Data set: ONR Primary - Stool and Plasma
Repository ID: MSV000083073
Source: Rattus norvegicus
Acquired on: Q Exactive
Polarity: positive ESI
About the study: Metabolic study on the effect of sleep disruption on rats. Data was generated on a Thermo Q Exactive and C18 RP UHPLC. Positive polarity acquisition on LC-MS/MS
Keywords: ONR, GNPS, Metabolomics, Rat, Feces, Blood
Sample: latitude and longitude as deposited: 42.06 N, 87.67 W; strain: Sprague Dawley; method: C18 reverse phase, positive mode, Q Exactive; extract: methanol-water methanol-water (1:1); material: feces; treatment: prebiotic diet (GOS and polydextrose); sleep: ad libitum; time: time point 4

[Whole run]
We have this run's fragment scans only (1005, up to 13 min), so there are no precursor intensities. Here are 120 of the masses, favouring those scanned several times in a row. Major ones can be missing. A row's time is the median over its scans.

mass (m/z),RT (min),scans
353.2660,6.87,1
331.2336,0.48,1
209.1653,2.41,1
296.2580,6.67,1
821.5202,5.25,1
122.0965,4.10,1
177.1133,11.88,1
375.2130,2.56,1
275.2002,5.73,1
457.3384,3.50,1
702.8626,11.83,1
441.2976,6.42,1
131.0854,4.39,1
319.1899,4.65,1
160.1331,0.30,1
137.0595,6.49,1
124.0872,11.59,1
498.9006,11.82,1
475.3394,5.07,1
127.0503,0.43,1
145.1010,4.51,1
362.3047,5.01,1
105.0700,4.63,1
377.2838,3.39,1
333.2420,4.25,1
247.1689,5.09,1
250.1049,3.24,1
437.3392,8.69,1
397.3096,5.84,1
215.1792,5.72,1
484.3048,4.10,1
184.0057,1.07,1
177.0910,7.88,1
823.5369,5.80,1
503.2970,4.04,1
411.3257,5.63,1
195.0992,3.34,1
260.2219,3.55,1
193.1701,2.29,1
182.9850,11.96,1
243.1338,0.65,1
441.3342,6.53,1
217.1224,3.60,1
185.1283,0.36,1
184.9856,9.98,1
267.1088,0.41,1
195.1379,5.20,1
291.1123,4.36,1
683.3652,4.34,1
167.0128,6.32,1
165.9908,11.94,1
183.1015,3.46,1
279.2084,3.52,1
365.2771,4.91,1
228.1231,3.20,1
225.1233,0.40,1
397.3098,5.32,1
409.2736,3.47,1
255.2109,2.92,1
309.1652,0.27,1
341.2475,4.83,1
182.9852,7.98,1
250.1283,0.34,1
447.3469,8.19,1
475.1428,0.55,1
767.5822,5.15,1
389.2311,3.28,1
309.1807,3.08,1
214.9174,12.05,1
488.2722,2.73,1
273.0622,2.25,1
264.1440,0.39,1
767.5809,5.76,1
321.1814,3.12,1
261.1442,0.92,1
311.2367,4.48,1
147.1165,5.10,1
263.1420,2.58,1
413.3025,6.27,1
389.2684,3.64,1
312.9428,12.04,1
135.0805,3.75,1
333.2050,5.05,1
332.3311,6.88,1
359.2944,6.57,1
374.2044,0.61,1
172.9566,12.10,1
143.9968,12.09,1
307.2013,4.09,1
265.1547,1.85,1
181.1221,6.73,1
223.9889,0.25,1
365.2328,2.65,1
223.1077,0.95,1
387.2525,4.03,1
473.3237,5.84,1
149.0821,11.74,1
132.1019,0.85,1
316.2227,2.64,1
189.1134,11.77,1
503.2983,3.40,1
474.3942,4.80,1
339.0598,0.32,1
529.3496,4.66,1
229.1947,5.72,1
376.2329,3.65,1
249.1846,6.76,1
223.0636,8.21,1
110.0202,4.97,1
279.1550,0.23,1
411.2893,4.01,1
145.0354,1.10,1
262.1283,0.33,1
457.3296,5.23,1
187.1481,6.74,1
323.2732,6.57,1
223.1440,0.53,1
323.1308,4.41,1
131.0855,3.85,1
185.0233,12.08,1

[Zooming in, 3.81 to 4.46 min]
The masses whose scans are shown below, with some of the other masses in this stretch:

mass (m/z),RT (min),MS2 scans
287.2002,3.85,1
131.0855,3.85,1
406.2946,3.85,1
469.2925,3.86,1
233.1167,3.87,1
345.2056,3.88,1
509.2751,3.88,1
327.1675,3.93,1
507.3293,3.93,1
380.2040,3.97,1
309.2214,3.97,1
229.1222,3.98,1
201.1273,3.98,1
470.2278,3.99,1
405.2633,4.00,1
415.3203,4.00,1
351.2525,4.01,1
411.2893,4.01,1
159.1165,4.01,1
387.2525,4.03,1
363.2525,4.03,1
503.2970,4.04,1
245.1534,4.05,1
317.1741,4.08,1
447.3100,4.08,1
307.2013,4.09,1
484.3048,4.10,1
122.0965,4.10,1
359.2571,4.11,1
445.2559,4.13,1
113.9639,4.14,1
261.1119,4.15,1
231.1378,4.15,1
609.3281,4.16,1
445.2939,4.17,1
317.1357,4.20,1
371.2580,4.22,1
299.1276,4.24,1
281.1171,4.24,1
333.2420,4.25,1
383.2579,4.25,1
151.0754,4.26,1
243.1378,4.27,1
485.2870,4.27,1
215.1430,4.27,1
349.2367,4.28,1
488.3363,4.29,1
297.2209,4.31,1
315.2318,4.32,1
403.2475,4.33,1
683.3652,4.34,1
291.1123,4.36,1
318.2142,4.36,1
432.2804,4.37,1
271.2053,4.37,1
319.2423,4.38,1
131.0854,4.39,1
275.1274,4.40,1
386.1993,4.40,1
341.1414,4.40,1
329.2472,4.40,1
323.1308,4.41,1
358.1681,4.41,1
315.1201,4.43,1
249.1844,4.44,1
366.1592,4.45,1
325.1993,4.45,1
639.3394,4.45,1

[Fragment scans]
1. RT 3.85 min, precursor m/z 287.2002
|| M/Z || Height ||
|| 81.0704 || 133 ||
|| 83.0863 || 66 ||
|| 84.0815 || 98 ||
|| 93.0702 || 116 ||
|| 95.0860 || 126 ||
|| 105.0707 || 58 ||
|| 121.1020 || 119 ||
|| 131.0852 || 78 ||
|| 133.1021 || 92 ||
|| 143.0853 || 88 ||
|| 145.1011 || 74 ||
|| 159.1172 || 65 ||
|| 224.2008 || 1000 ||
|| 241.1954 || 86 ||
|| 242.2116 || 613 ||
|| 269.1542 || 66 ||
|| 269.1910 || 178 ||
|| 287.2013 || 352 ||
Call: Best ion formula, uncertain: C19H27O2+. Much of the strong signal is not assigned to this ion.

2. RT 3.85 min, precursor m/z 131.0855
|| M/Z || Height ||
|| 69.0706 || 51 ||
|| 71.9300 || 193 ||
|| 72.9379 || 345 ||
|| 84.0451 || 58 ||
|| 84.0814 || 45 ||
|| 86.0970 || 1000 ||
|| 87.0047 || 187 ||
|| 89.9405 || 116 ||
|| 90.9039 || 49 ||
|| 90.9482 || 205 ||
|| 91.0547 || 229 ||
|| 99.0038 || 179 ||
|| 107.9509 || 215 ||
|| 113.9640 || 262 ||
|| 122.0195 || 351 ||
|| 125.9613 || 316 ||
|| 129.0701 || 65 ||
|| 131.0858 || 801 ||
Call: By mass alone: 129.0701 C10H9+, 91.0547 C7H7+, 69.0706 C5H9+. Possible markers: 91.0547 (benzyl or tropylium). No formula scored well. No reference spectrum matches.

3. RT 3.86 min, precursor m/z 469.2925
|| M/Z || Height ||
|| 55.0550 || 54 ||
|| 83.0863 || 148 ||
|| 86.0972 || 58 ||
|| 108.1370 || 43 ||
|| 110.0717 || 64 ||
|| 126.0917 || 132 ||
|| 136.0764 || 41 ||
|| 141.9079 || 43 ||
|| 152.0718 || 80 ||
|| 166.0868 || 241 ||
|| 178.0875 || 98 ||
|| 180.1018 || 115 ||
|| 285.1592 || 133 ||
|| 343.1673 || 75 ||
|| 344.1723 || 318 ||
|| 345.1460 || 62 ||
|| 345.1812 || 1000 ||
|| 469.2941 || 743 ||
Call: Ion formula C27H42NaO5+; adduct and structure open. This ion alone may not settle the call. Much of the strong signal is not assigned to this ion.

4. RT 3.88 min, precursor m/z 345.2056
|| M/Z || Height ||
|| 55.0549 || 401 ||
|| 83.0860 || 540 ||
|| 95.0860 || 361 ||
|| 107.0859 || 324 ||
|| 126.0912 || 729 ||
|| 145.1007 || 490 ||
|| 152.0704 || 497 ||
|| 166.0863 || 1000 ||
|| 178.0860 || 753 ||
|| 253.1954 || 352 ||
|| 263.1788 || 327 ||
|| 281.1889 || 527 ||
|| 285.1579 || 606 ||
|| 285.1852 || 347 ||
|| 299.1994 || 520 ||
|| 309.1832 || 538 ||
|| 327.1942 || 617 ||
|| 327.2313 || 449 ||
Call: Ion formula C21H29O4+; adduct and structure open. A better scan would help confirm this.

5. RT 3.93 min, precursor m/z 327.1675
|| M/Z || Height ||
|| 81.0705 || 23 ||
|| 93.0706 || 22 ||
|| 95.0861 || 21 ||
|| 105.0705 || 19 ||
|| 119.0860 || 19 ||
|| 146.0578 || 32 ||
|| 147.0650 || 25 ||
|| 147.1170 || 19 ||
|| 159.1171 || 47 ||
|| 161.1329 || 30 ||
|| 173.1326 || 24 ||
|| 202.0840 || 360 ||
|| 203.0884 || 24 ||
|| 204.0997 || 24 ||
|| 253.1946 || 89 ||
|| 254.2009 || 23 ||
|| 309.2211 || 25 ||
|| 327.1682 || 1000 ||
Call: Best ion formula, uncertain: C17H24N2NaO3+. A better scan would help confirm this.
Peak assignments:
  m/z 81.0705 C6H9+
  m/z 93.0706 C7H9+
  m/z 95.0861 C7H11+
  m/z 105.0705 C8H9+
  m/z 119.0860 C9H11+
  m/z 146.0578 C7H9NNaO+ loss of C10H15NO2
  m/z 147.1170 C11H15+ loss of C6H9N2NaO3
  m/z 159.1171 C12H15+ loss of C5H9N2NaO3
  m/z 161.1329 C12H17+ loss of C5H7N2NaO3
  m/z 173.1326 C13H17+ loss of C4H7N2NaO3
  m/z 202.0840 C10H13NNaO2+ loss of C7H11NO
  m/z 204.0997 C10H15NNaO2+ loss of C7H9NO
  m/z 327.1682 C17H24N2NaO3+ (precursor)

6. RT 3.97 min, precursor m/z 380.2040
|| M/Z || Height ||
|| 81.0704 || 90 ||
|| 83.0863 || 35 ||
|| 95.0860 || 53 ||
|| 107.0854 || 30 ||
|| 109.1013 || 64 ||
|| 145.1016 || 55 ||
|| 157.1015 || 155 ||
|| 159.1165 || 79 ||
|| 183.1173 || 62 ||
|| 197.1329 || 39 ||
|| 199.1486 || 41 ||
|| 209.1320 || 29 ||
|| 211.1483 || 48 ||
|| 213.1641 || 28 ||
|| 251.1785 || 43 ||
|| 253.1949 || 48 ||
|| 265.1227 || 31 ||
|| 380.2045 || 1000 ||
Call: Best ion formula, uncertain: C18H31NNaO6+. This ion alone may not settle the call.
Peak assignments:
  m/z 81.0704 C6H9+
  m/z 83.0863 C6H11+
  m/z 95.0860 C7H11+
  m/z 107.0854 C8H11+
  m/z 109.1013 C8H13+
  m/z 145.1016 C11H13+
  m/z 157.1015 C12H13+
  m/z 159.1165 C12H15+
  m/z 183.1173 C14H15+
  m/z 197.1329 C15H17+
  m/z 199.1486 C15H19+
  m/z 209.1320 C16H17+
  m/z 211.1483 C16H19+
  m/z 213.1641 C16H21+
  m/z 380.2045 C18H31NNaO6+ (precursor)

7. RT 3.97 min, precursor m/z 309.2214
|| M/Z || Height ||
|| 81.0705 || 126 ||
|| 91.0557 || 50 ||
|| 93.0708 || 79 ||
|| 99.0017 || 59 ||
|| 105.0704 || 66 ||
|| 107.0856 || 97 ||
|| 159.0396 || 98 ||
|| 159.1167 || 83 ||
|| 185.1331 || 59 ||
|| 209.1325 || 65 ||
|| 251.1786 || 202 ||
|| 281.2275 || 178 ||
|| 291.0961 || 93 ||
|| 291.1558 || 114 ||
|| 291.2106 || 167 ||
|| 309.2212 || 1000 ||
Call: Best ion formula, uncertain: C22H29O+.
Peak assignments:
  m/z 81.0705 C6H9+
  m/z 93.0708 C7H9+
  m/z 105.0704 C8H9+
  m/z 107.0856 C8H11+
  m/z 159.1167 C12H15+ loss of C10H14O
  m/z 185.1331 C14H17+ loss of C8H12O
  m/z 209.1325 C16H17+ loss of C6H12O
  m/z 281.2275 C21H29+ loss of CO
  m/z 291.2106 C22H27+ loss of H2O
  m/z 309.2212 C22H29O+ (precursor)

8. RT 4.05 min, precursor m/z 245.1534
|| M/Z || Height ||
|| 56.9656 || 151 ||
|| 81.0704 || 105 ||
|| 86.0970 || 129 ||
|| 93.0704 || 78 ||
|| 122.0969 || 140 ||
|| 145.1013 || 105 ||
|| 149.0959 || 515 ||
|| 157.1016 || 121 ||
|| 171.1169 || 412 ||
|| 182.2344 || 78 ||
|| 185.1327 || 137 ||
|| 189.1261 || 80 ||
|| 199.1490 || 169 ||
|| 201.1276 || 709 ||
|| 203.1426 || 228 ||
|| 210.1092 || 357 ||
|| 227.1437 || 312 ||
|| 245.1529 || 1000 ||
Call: Neutral losses: H2O to 227.1437, C2H2O to 203.1426, CH2O2 to 199.1490, C2H4O2 to 185.1327. By mass alone: 171.1169 C13H15+, 157.1016 C12H13+, 145.1013 C11H13+, 122.0969 C8H12N+, 93.0704 C7H9+, 86.0970 C5H12N+, 81.0704 C6H9+. Possible markers: 86.0970 (leucine or isoleucine immonium). No formula scored well. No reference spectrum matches.

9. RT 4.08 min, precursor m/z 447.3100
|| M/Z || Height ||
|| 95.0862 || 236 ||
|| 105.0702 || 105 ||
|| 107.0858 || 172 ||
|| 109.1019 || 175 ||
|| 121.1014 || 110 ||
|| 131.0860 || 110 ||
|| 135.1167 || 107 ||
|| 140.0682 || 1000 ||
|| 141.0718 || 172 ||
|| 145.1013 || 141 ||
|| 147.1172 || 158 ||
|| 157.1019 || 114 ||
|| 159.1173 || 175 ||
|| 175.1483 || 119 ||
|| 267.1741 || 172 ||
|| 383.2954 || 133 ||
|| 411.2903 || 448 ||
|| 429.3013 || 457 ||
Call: Ion formula C27H43O5+; adduct and structure open.
Peak assignments:
  m/z 95.0862 C7H11+
  m/z 105.0702 C8H9+
  m/z 107.0858 C8H11+
  m/z 109.1019 C8H13+
  m/z 121.1014 C9H13+
  m/z 131.0860 C10H11+
  m/z 135.1167 C10H15+
  m/z 145.1013 C11H13+
  m/z 147.1172 C11H15+
  m/z 157.1019 C12H13+
  m/z 159.1173 C12H15+
  m/z 175.1483 C13H19+
  m/z 383.2954 C26H39O2+ loss of CH2O2 + H2O
  m/z 411.2903 C27H39O3+ loss of 2 H2O
  m/z 429.3013 C27H41O4+ loss of H2O

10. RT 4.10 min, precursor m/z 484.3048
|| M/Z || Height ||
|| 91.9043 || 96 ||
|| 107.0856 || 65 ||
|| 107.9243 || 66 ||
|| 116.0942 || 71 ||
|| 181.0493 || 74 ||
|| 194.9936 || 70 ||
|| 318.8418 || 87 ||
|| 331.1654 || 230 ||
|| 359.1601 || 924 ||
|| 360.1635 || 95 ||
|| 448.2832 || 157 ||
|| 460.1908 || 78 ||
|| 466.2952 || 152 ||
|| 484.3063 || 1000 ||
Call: Neutral losses: H2O to 466.2952. By mass alone: 107.0856 C8H11+. No formula scored well. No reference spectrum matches.

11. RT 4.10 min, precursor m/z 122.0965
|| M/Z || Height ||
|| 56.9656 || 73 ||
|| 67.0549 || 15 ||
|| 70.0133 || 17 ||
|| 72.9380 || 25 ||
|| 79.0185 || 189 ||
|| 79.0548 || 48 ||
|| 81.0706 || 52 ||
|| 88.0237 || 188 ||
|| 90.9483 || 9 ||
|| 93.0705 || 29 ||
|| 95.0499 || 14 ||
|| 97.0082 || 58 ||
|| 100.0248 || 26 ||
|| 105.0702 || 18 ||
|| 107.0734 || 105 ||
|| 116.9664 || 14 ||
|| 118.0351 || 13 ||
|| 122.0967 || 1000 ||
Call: Ion C8H12N+, likely [M+H]+ of C8H11N; structure open.

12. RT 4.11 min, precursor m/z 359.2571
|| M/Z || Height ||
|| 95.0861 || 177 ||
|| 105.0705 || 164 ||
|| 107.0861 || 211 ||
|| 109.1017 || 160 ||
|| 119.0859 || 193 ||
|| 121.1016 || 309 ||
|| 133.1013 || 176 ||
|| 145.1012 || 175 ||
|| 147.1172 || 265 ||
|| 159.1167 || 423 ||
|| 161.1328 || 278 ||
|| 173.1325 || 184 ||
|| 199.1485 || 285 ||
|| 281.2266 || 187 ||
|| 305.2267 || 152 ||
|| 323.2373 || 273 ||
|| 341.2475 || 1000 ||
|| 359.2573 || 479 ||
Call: Likely Norcholic acid, CC(CC(=O)O)C1CCC2C3C(O)CC4CC(O)CCC4(C)C3CC(O)C12C or a close isomer (C23H38O5, [M+H-2H2O]+). Class: Steroids and steroid derivatives.
Peak assignments:
  m/z 95.0861 C7H11+
  m/z 105.0705 C8H9+
  m/z 107.0861 C8H11+
  m/z 109.1017 C8H13+
  m/z 119.0859 C9H11+
  m/z 121.1016 C9H13+
  m/z 133.1013 C10H13+
  m/z 145.1012 C11H13+
  m/z 147.1172 C11H15+
  m/z 159.1167 C12H15+
  m/z 161.1328 C12H17+ loss of C11H18O3
  m/z 173.1325 C13H17+ loss of C10H18O3
  m/z 199.1485 C15H19+ loss of C8H16O3
  m/z 281.2266 C21H29+ loss of C2H6O3
  m/z 305.2267 C23H29+ loss of 3 H2O
  m/z 323.2373 C23H31O+ loss of 2 H2O
  m/z 341.2475 C23H33O2+ loss of H2O
  m/z 359.2573 C23H35O3+ (precursor)
Possible structures for C23H38O5 [M+H-2H2O]+ (probability):
  Norcholic acid, CC(CC(=O)O)C1CCC2C3C(O)CC4CC(O)CCC4(C)C3CC(O)C12C 37%
  Noravicholic acid, CC(CC(=O)O)C1C(O)CC2C3C(O)CC4CC(O)CCC4(C)C3CCC21C 5%
  other 58%

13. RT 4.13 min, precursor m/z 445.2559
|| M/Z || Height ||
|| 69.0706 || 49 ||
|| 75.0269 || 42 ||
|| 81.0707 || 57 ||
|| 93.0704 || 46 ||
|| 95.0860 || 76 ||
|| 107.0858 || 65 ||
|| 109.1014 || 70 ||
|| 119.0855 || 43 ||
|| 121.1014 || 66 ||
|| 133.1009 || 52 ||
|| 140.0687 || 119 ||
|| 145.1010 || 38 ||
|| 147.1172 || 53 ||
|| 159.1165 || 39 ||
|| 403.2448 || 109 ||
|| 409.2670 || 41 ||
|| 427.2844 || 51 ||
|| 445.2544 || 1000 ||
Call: By mass alone: 147.1172 C11H15+, 145.1010 C11H13+, 133.1009 C10H13+, 121.1014 C9H13+, 119.0855 C9H11+, 109.1014 C8H13+, 107.0858 C8H11+, 95.0860 C7H11+, 93.0704 C7H9+, 69.0706 C5H9+. No formula scored well. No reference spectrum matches.

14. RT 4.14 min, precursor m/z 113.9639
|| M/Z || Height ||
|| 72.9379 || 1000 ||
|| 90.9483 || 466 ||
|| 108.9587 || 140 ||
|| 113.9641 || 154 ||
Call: Probably not a sample metabolite as such: iron adduct ion, FeC2H4NO+.

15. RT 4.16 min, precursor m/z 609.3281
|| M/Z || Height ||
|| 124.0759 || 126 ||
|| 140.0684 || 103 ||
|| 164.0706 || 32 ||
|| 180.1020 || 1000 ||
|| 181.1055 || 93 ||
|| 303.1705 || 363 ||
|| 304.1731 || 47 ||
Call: Best ion formula, uncertain: C33H45N4O7+. Class: Tetrapyrroles and derivatives.
Peak assignments:
  m/z 124.0759 C7H10NO+
  m/z 180.1020 C10H14NO2+
  m/z 303.1705 C17H23N2O3+

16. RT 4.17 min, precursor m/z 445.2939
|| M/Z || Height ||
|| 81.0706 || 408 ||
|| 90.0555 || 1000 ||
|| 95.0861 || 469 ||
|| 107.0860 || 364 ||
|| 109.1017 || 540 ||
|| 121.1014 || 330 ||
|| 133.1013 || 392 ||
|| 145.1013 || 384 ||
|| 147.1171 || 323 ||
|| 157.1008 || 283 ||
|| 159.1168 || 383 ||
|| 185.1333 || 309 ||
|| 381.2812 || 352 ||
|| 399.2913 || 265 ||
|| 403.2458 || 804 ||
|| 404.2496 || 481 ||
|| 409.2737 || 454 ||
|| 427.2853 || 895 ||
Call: Best ion formula, uncertain: C27H41O5+.
Peak assignments:
  m/z 81.0706 C6H9+
  m/z 95.0861 C7H11+
  m/z 107.0860 C8H11+
  m/z 109.1017 C8H13+
  m/z 121.1014 C9H13+
  m/z 133.1013 C10H13+
  m/z 145.1013 C11H13+
  m/z 147.1171 C11H15+
  m/z 157.1008 C12H13+
  m/z 159.1168 C12H15+
  m/z 185.1333 C14H17+
  m/z 399.2913 C26H39O3+ loss of CH2O2
  m/z 409.2737 C27H37O3+ loss of 2 H2O
  m/z 427.2853 C27H39O4+ loss of H2O

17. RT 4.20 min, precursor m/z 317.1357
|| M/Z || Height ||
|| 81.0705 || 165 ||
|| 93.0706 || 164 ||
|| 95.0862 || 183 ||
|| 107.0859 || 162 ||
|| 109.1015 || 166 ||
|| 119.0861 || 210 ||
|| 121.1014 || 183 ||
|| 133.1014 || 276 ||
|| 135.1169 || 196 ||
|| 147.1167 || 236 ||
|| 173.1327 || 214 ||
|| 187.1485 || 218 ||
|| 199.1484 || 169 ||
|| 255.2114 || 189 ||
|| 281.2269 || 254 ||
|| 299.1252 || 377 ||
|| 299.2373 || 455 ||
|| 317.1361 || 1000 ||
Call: Ion C16H22NaO5+, likely [M+Na]+ of C16H22O5; structure open. A better scan would help confirm this.
Peak assignments:
  m/z 81.0705 C6H9+
  m/z 93.0706 C7H9+
  m/z 95.0862 C7H11+
  m/z 107.0859 C8H11+
  m/z 109.1015 C8H13+
  m/z 119.0861 C9H11+ loss of C7H11NaO5
  m/z 121.1014 C9H13+ loss of C7H9NaO5
  m/z 133.1014 C10H13+ loss of C6H9NaO5
  m/z 135.1169 C10H15+ loss of C6H7NaO5
  m/z 147.1167 C11H15+ loss of C5H7NaO5
  m/z 173.1327 C13H17+ loss of C3H5NaO5
  m/z 187.1485 C14H19+ loss of C2H3NaO5
  m/z 199.1484 C15H19+ loss of CH3NaO5
  m/z 299.1252 C16H20NaO4+ loss of H2O
  m/z 317.1361 C16H22NaO5+ (precursor)

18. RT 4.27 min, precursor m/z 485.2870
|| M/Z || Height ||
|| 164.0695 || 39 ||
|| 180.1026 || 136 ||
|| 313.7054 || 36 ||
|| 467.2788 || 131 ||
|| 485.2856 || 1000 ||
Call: Best ion formula, uncertain: C27H42NaO6+. A better scan would help confirm this.

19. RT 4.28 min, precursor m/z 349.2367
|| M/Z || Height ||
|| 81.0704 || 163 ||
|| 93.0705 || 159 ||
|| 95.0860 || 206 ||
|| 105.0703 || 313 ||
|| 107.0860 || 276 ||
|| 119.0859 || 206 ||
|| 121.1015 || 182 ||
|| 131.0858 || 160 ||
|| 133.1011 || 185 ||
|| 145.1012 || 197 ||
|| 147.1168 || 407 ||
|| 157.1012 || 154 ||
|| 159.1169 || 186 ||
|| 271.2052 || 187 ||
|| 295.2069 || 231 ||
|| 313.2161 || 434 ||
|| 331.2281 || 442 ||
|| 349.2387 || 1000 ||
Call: [M+H]+ of C21H32O4; a weak lead is Alfadolone, CC12CC(=O)C3C(CCC4CC(O)CCC43C)C1CCC2C(=O)CO or something close to it.
Peak assignments:
  m/z 81.0704 C6H9+
  m/z 93.0705 C7H9+
  m/z 95.0860 C7H11+
  m/z 105.0703 C8H9+
  m/z 107.0860 C8H11+
  m/z 119.0859 C9H11+
  m/z 121.1015 C9H13+
  m/z 131.0858 C10H11+
  m/z 133.1011 C10H13+
  m/z 145.1012 C11H13+
  m/z 147.1168 C11H15+
  m/z 157.1012 C12H13+ loss of C9H20O4
  m/z 159.1169 C12H15+ loss of C9H18O4
  m/z 271.2052 C19H27O+ loss of C2H6O3
  m/z 295.2069 C21H27O+ loss of 3 H2O
  m/z 313.2161 C21H29O2+ loss of 2 H2O
  m/z 331.2281 C21H31O3+ loss of H2O
  m/z 349.2387 C21H33O4+ (precursor)
Possible structures for C21H32O4 [M+H]+ (probability):
  Alfadolone, CC12CC(=O)C3C(CCC4CC(O)CCC43C)C1CCC2C(=O)CO 23%
  CC(=O)C1(O)CCC2C3CCC4CC(O)CCC4(C)C3C(=O)CC21C 20%
  CC(=O)C1CCC2C3CCC4CC(O)C(O)CC4(C)C3C(=O)CC12C 7%
  other 50%

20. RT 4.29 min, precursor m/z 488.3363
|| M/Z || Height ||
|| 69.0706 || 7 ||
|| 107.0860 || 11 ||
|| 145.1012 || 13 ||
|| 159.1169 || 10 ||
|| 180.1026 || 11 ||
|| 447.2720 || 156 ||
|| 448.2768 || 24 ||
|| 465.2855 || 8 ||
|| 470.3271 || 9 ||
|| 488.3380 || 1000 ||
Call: Best ion formula, uncertain: C29H46NO5+. This ion alone may not settle the call.

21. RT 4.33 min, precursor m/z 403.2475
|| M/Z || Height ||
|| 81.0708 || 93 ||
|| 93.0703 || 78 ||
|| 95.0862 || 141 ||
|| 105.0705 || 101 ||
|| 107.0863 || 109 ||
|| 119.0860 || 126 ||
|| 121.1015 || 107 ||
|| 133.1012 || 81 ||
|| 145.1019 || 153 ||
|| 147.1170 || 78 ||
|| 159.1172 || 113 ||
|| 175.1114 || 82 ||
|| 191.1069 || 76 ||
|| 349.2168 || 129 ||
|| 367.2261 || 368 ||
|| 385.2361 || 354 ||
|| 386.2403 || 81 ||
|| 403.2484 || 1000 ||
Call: Ion C24H35O5+, likely [M+H]+ of C24H34O5; structure open.
Peak assignments:
  m/z 81.0708 C6H9+
  m/z 93.0703 C7H9+
  m/z 95.0862 C7H11+
  m/z 105.0705 C8H9+
  m/z 107.0863 C8H11+
  m/z 119.0860 C9H11+
  m/z 121.1015 C9H13+
  m/z 133.1012 C10H13+
  m/z 145.1019 C11H13+
  m/z 147.1170 C11H15+
  m/z 159.1172 C12H15+
  m/z 175.1114 C12H15O+
  m/z 191.1069 C12H15O2+
  m/z 349.2168 C24H29O2+ loss of 3 H2O
  m/z 403.2484 C24H35O5+ (precursor)

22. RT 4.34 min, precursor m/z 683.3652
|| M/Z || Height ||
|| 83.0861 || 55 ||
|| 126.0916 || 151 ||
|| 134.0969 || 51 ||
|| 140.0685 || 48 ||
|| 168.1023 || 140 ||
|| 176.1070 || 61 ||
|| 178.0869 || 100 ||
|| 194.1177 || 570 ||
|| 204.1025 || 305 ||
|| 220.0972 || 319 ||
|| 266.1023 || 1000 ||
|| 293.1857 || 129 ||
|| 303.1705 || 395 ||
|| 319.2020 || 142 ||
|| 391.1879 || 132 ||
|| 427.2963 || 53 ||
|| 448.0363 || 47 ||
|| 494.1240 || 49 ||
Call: By mass alone: 134.0969 C9H12N+, 126.0916 C7H12NO+, 83.0861 C6H11+. No formula scored well. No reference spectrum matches.

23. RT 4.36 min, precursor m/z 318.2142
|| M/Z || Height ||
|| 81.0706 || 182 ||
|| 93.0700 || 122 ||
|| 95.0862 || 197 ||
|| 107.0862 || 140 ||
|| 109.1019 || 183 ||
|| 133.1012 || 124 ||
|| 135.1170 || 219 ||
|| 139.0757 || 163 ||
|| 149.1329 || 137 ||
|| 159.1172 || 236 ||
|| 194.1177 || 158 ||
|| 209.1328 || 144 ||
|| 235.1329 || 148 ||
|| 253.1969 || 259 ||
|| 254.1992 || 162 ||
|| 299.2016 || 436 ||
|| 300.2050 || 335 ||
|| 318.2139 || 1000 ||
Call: Ion formula C20H29O3+; adduct and structure open. What was isolated is the M+1 isotope of that ion.

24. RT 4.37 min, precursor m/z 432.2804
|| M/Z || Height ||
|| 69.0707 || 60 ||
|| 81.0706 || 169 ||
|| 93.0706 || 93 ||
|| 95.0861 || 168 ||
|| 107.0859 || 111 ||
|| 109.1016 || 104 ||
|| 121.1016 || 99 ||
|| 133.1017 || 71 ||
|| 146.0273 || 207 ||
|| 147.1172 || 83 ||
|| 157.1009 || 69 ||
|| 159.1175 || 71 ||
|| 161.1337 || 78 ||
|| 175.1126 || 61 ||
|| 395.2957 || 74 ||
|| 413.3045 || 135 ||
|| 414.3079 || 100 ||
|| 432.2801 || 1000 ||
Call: Best ion formula, uncertain: C24H40NaO5+. What was isolated is the M+1 isotope of that ion.

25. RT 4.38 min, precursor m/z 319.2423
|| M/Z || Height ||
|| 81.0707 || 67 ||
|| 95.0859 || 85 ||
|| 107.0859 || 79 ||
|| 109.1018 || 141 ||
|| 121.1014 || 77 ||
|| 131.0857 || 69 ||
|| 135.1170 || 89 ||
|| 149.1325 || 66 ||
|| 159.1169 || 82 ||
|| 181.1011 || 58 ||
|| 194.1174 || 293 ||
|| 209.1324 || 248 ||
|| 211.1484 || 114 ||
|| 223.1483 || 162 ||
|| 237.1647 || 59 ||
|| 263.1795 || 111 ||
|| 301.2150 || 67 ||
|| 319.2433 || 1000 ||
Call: Best ion formula, uncertain: C24H31+. A better scan would help confirm this.
Peak assignments:
  m/z 81.0707 C6H9+
  m/z 95.0859 C7H11+
  m/z 107.0859 C8H11+
  m/z 109.1018 C8H13+
  m/z 121.1014 C9H13+ loss of C15H18
  m/z 131.0857 C10H11+ loss of C14H20
  m/z 135.1170 C10H15+ loss of C14H16
  m/z 149.1325 C11H17+ loss of C13H14
  m/z 159.1169 C12H15+ loss of C12H16
  m/z 181.1011 C14H13+ loss of C10H18
  m/z 209.1324 C16H17+ loss of C8H14
  m/z 211.1484 C16H19+ loss of C8H12
  m/z 223.1483 C17H19+ loss of C7H12
  m/z 237.1647 C18H21+ loss of C6H10
  m/z 263.1795 C20H23+ loss of C4H8
  m/z 319.2433 C24H31+ (precursor)

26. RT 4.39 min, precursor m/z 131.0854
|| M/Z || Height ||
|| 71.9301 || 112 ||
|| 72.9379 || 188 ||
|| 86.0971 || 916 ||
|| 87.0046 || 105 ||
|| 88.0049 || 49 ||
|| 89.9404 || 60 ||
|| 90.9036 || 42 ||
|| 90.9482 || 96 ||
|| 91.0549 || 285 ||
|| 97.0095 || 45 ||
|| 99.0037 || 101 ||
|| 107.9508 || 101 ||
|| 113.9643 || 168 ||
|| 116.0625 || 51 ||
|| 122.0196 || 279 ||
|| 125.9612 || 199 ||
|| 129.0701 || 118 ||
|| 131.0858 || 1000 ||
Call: By mass alone: 129.0701 C10H9+, 91.0549 C7H7+. Possible markers: 91.0549 (benzyl or tropylium). No formula scored well. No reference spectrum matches.

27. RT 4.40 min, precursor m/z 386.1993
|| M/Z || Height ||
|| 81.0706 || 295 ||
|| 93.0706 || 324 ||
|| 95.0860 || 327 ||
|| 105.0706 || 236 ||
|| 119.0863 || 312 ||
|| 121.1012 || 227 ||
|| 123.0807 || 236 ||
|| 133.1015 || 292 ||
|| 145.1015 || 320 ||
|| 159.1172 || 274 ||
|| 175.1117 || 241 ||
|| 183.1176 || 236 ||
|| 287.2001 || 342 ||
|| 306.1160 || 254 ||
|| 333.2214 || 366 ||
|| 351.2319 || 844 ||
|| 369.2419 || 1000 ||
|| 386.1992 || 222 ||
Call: By mass alone: 159.1172 C12H15+, 145.1015 C11H13+, 133.1015 C10H13+, 123.0807 C8H11O+, 121.1012 C9H13+, 119.0863 C9H11+, 105.0706 C8H9+, 95.0860 C7H11+, 93.0706 C7H9+, 81.0706 C6H9+. No formula scored well. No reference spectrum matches.

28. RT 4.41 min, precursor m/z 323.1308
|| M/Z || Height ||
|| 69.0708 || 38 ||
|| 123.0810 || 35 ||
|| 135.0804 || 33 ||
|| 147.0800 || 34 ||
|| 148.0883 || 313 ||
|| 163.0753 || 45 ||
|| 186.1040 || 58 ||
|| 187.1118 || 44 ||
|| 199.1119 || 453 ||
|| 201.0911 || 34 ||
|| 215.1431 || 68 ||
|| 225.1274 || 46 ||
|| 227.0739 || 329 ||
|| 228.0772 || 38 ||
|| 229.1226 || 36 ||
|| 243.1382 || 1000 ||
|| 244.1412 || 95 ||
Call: Tentative formulas, best first: C17H23O4S+ 0.44. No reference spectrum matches.

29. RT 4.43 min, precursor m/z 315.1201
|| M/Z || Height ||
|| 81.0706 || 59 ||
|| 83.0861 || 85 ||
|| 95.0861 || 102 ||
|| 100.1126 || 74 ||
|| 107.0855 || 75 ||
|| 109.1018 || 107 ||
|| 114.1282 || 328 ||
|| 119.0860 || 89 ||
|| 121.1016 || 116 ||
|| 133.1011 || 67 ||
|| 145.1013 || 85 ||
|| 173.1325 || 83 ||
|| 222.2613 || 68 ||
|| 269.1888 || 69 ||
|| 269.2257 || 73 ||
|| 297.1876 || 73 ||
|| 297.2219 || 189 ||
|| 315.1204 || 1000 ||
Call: Best ion formula, uncertain: C16H20NaO5+. This ion alone may not settle the call.

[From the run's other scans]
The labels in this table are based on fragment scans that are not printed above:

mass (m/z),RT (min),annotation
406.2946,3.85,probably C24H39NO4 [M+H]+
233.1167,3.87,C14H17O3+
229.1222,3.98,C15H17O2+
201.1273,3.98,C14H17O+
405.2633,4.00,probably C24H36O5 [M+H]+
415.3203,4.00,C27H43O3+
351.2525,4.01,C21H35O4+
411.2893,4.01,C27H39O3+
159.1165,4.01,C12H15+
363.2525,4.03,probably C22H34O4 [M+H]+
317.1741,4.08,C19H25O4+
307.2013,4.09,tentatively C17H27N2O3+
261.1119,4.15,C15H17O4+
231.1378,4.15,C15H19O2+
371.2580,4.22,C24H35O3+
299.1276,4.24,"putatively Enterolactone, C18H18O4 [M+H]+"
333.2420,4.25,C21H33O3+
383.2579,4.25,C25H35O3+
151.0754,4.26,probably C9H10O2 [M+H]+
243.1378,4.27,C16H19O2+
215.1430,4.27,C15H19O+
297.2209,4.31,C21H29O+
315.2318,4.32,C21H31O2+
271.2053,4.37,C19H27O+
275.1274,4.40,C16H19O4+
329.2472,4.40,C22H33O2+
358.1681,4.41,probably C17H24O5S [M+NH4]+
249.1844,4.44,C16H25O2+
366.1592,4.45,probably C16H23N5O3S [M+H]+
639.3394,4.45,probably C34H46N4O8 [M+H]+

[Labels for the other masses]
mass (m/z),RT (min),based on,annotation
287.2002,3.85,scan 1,tentatively C19H27O2+ (the spectrum may be mixed)
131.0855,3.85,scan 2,not assigned
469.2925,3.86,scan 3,probably C27H42NaO5+ (the spectrum may be mixed)
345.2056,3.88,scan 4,probably C21H29O4+
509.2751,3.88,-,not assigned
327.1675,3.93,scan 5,tentatively C17H24N2NaO3+
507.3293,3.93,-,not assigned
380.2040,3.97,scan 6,tentatively C18H31NNaO6+
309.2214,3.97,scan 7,tentatively C22H29O+
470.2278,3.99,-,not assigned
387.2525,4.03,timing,probably [M+H-H2O]+ of the molecule that gives 405.2633 (C24H36O5)
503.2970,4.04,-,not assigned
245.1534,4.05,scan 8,not assigned
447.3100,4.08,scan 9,C27H43O5+
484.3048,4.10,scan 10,not assigned
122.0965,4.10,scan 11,probably C8H11N [M+H]+
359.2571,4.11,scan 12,"likely Norcholic acid or an isomer, C23H38O5 [M+H-2H2O]+"
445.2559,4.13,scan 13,not assigned
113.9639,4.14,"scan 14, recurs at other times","probably an iron adduct ion (perhaps background, or a peak's tail)"
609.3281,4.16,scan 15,tentatively C33H45N4O7+
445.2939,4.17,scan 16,tentatively C27H41O5+
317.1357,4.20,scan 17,probably C16H22O5 [M+Na]+
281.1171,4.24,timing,probably [M+H-H2O]+ of the molecule that gives 299.1276 (putatively Enterolactone)
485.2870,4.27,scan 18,tentatively C27H42NaO6+
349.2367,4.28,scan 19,"tentatively Alfadolone or an isomer, C21H32O4 [M+H]+"
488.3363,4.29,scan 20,tentatively C29H46NO5+
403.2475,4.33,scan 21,probably C24H34O5 [M+H]+
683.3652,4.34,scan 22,not assigned
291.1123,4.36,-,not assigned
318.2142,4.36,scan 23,perhaps an isotope peak of C20H29O3+
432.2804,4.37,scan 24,perhaps an isotope peak of C24H40NaO5+
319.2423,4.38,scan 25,tentatively C24H31+
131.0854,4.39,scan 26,not assigned
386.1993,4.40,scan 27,not assigned
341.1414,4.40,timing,probably [M+H]+ of the molecule that gives 358.1681 (C17H24O5S)
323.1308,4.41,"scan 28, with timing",probably [M+H-H2O]+ of the molecule that gives 358.1681 (C17H24O5S)
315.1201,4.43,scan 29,tentatively C16H20NaO5+
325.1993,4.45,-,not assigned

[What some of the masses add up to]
- At 4.00 min, 2 masses probably come from one molecule, C24H36O5: 405.2633 [M+H]+ and 387.2525 [M+H-H2O]+.
- At 4.24 min, 2 masses probably come from one molecule, putatively Enterolactone (C18H18O4): 299.1276 [M+H]+ and 281.1171 [M+H-H2O]+.
- At 4.41 min, 3 masses probably come from one molecule, C17H24O5S: 358.1681 [M+NH4]+, 341.1414 [M+H]+ and 323.1308 [M+H-H2O]+.